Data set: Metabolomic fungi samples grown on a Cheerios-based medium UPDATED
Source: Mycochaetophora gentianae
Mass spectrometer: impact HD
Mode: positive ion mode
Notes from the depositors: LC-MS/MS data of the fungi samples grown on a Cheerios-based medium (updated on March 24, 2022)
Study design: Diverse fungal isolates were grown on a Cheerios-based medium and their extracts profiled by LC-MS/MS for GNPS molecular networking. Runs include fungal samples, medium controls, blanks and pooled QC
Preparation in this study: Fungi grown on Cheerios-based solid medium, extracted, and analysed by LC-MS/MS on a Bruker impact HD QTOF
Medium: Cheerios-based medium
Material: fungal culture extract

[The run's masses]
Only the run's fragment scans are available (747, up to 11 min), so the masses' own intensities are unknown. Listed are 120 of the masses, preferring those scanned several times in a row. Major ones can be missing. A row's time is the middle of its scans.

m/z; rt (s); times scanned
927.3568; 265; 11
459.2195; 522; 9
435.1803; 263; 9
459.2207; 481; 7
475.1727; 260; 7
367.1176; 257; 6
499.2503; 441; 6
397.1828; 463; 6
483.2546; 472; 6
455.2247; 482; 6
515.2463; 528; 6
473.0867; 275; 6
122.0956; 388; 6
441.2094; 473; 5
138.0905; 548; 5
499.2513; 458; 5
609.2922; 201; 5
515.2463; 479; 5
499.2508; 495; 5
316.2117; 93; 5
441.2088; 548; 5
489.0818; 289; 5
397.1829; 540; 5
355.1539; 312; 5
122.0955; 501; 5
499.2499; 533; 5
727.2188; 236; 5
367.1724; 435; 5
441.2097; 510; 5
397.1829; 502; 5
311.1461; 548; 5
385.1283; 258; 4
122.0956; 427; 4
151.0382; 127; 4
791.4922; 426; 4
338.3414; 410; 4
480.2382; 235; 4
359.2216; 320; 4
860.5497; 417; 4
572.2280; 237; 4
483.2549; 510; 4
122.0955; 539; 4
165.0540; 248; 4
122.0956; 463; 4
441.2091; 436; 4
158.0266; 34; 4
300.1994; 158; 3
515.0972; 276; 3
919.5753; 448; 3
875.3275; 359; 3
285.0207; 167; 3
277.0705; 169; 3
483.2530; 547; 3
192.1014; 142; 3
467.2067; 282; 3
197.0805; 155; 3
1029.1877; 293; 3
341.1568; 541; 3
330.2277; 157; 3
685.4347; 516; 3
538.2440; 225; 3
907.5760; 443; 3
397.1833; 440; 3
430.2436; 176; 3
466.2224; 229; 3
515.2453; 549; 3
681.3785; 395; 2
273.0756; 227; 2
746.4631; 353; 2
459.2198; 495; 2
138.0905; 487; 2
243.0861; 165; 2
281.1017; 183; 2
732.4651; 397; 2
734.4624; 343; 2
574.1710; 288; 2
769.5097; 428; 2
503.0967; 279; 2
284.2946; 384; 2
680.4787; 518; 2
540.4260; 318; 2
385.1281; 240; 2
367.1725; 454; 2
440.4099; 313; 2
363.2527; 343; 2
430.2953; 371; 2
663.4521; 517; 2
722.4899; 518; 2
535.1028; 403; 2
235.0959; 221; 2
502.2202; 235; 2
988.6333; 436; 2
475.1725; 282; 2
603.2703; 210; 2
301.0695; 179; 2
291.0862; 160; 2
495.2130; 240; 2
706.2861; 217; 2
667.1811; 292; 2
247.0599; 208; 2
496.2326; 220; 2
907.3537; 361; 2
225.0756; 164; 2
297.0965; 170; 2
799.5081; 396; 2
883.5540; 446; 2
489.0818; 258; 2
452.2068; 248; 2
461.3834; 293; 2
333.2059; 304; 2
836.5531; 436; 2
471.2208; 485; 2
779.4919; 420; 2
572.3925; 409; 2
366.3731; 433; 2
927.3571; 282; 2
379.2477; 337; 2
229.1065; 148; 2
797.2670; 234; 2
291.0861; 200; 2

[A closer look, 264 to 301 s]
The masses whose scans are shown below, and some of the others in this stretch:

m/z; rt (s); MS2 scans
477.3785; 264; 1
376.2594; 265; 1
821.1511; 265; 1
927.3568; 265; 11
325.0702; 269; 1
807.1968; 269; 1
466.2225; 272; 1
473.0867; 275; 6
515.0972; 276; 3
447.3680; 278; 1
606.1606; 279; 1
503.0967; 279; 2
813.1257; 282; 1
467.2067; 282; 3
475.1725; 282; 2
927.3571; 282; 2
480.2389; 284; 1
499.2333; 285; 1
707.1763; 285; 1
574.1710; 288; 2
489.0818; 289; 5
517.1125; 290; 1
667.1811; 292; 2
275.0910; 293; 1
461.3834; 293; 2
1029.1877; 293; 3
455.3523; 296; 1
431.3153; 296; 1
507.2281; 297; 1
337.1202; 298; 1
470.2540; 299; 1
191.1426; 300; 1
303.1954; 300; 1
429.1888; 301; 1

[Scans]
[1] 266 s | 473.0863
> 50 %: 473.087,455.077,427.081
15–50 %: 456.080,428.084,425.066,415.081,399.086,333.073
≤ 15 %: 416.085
Ion C26H17O9+, likely [M+H]+ of C26H16O9; structure open.

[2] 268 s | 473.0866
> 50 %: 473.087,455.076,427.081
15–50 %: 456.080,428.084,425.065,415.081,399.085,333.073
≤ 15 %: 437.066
Ion C26H17O9+, likely [M+H]+ of C26H16O9; structure open.

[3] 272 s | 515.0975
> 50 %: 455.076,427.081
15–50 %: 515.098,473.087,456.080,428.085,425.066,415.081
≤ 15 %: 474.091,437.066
Ion C28H19O10+, likely [M+H]+ of C28H18O10; structure open.
Chance of each structure for C28H18O10 [M+H]+:
  CC(=O)OC1C2C(=O)c3c(C)cc(O)c4c3C1(COC4=O)C1=C2c2c(C)cc(O)c3c(=O)occ(c23)C1=O (in silico), p=6%
  CC(=O)OC1C2C(=O)c3c(C)cc(O)c4c3C1(COC4=O)c1c2c2c(C)cc(=O)c3coc(O)c(c1=O)c23 (in silico), p=5%
  not listed, p=89%

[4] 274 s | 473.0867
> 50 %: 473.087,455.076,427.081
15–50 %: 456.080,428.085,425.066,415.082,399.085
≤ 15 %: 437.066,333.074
Ion C26H17O9+, likely [M+H]+ of C26H16O9; structure open.

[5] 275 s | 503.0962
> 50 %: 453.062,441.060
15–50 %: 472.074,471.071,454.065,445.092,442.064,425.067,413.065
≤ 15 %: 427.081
Ion C27H19O10+, likely [M+H]+ of C27H18O10; structure open.
Chance of each structure for C27H18O10 [M+H]+:
  COC12c3c(C)cc(O)c4c(=O)occ(c34)C(=O)C1C13COC(=O)c4c(O)cc(C)c(c41)C(=O)C2C3=O (in silico), p=11%
  not listed, p=89%

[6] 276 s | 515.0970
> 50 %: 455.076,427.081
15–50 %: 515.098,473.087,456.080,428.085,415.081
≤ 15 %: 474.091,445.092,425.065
Ion C28H19O10+, likely [M+H]+ of C28H18O10; structure open.
Chance of each structure for C28H18O10 [M+H]+:
  CC(=O)OC1C2C(=O)c3c(C)cc(O)c4c3C1(COC4=O)C1=C2c2c(C)cc(O)c3c(=O)occ(c23)C1=O (in silico), p=6%
  CC(=O)OC1C2C(=O)c3c(C)cc(O)c4c3C1(COC4=O)c1c2c2c(C)cc(=O)c3coc(O)c(c1=O)c23 (in silico), p=5%
  not listed, p=89%

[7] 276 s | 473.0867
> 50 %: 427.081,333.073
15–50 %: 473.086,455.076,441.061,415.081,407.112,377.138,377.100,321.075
Ion formula probably C26H17O9+.

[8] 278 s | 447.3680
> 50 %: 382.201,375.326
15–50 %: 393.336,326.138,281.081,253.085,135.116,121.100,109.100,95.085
Ion formula probably C25H51O6+. This scan alone may not settle the call.

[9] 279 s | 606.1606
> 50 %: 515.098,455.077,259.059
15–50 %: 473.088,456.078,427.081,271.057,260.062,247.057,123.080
Neutral losses: C3H9NO2 to 515.098.

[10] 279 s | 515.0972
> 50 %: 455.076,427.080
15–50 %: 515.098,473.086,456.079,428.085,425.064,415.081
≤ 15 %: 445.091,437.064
Ion C28H19O10+, likely [M+H]+ of C28H18O10; structure open.
Chance of each structure for C28H18O10 [M+H]+:
  CC(=O)OC1C2C(=O)c3c(C)cc(O)c4c3C1(COC4=O)C1=C2c2c(C)cc(O)c3c(=O)occ(c23)C1=O (in silico), p=6%
  CC(=O)OC1C2C(=O)c3c(C)cc(O)c4c3C1(COC4=O)c1c2c2c(C)cc(=O)c3coc(O)c(c1=O)c23 (in silico), p=5%
  not listed, p=89%

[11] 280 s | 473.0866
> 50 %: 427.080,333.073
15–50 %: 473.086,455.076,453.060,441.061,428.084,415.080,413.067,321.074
Ion formula probably C26H17O9+.

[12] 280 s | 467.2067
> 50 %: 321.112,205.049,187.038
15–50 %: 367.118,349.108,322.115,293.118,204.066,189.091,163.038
Ion C27H31O7+, likely [M+H]+ of C27H30O7; structure open. This scan alone may not settle the call.

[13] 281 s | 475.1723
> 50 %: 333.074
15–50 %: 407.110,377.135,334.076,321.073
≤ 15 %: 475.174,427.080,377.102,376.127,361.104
Ion C26H28NaO7+, likely [M+Na]+ of C26H28O7; structure open.

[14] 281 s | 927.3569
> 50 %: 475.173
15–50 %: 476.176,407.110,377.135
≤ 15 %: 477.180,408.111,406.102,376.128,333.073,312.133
Elutes with scan 13, and together they fit one molecule, C26H28O7, as [M+Na]+ there and [2M+Na]+ here. So this ion is probably C52H56NaO14+.

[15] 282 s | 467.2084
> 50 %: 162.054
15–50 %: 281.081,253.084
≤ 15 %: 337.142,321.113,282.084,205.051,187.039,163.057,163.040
Ion formula probably C27H31O7+. This scan alone may not settle the call. Some main peaks are unassigned, so the spectrum may be mixed.

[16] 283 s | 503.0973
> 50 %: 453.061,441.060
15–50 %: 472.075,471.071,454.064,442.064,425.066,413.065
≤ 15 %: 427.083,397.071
Ion C27H19O10+, likely [M+H]+ of C27H18O10; structure open.
Chance of each structure for C27H18O10 [M+H]+:
  COC12c3c(C)cc(O)c4c(=O)occ(c34)C(=O)C1C13COC(=O)c4c(O)cc(C)c(c41)C(=O)C2C3=O (in silico), p=11%
  not listed, p=89%

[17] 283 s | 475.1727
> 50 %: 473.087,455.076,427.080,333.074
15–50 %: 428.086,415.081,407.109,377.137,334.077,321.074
Ion formula probably C26H28NaO7+. Some main peaks are unassigned, so the spectrum may be mixed.

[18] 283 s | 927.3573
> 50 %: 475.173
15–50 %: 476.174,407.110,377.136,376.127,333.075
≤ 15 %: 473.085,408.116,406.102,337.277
Elutes with scan 13, and the two masses fit one molecule, C26H28O7, as [M+Na]+ there and [2M+Na]+ here. So this ion is probably C52H56NaO14+.

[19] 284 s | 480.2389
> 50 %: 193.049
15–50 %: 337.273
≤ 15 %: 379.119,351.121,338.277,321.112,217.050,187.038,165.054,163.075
Tentative formulas, best first: C23H39NNaO6S+, score 0.19.

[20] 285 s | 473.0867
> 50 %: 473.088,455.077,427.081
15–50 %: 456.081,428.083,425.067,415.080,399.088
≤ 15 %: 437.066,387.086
Neutral losses: 2 H2O to 437.066, CH2O2 to 427.081, C3H2O3 to 387.086.

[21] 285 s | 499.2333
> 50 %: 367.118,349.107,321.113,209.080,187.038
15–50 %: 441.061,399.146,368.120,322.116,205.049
Ion formula probably C28H35O8+. This scan alone may not settle the call.

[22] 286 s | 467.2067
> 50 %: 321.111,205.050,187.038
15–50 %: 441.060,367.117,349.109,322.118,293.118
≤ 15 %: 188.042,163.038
Ion formula probably C27H31O7+.

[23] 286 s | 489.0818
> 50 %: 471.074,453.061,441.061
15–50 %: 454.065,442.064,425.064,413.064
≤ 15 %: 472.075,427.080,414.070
Ion C26H17O10+, likely [M+H]+ of C26H16O10; structure open.

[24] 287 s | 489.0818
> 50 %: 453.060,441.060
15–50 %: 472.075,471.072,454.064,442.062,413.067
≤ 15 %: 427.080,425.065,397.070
Ion C26H17O10+, likely [M+H]+ of C26H16O10; structure open.

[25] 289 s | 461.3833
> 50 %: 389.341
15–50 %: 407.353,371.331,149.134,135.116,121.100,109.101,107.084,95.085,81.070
Ion C26H53O6+, likely [M+H]+ of C26H52O6; structure open.
Chance of each structure for C26H52O6 [M+H]+:
  2,16,17,21-tetrahydroxyhexacosanoic acid, CCCCCC(O)CCCC(O)C(O)CCCCCCCCCCCCCC(O)C(=O)O, p=11%
  [1,2,2,3,3-pentakis(hydroxymethyl)cycloicosyl]methanol, OCC1(CO)CCCCCCCCCCCCCCCCCC(CO)(CO)C1(CO)CO, p=3%
  not listed, p=86%

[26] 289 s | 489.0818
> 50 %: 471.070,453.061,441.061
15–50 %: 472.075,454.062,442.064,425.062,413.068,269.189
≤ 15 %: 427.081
Tentative formulas, best first: C25H15F2N4O3S+, score 0.27. Neutral losses: H2O to 471.070, 2 H2O to 453.061.

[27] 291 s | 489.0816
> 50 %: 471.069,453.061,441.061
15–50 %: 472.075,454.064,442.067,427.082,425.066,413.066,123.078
Ion C26H17O10+, likely [M+H]+ of C26H16O10; structure open.

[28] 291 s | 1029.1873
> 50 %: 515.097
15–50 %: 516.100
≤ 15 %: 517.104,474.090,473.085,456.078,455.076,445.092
Ion formula probably C56H37O20+. This ion alone may not settle the call.

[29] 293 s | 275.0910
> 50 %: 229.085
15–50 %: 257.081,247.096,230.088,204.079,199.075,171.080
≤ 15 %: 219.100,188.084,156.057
The ion is C15H15O5+.

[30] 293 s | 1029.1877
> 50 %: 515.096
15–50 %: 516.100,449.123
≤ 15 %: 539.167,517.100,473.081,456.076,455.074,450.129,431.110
Ion C56H37O20+, likely [2M+H]+ of C28H18O10; structure open. This ion alone may not settle the call.

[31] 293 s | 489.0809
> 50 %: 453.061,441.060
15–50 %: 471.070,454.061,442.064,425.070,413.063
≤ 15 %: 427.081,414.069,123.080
Ion C26H17O10+, likely [M+H]+ of C26H16O10; structure open.

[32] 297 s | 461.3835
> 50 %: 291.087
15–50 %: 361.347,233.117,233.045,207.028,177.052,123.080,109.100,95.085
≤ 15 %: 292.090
The ion is C26H53O6+. This scan alone may not settle the call. Some main peaks are unassigned, so the spectrum may be mixed.

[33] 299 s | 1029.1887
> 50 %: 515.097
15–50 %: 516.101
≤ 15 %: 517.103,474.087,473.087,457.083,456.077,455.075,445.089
Ion C56H37O20+, likely [2M+H]+ of C28H18O10; structure open. This ion alone may not settle the call.

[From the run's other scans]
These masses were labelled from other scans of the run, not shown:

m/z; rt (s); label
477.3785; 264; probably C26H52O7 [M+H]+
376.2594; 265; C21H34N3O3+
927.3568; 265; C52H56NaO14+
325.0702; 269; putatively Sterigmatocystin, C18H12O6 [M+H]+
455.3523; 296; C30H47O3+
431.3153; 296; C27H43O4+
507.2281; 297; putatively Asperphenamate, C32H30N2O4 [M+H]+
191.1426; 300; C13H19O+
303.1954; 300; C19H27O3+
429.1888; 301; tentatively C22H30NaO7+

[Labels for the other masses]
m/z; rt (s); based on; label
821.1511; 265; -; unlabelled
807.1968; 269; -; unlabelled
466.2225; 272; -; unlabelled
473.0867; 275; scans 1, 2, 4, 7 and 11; probably C26H16O9 [M+H]+
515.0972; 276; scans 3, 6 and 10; probably C28H18O10 [M+H]+
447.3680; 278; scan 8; tentatively C25H51O6+
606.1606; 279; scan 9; unlabelled
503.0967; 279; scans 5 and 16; probably C27H18O10 [M+H]+
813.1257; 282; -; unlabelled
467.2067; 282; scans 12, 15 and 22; probably C27H30O7 [M+H]+
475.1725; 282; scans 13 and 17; probably C26H28O7 [M+Na]+
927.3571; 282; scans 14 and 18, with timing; probably [2M+Na]+ of the molecule that gives 475.1725 (C26H28O7)
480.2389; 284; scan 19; unlabelled
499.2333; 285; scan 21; tentatively C28H35O8+
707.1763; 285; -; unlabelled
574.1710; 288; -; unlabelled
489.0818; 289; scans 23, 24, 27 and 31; probably C26H16O10 [M+H]+
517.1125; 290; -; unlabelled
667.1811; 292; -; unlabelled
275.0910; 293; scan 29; C15H15O5+
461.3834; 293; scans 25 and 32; probably C26H52O6 [M+H]+
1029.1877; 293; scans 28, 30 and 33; probably C28H18O10 [2M+H]+
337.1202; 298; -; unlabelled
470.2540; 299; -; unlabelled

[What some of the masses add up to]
- At 282 s, 2 masses probably come from one molecule, C26H28O7: 475.1725 [M+Na]+ and 927.3571 [2M+Na]+.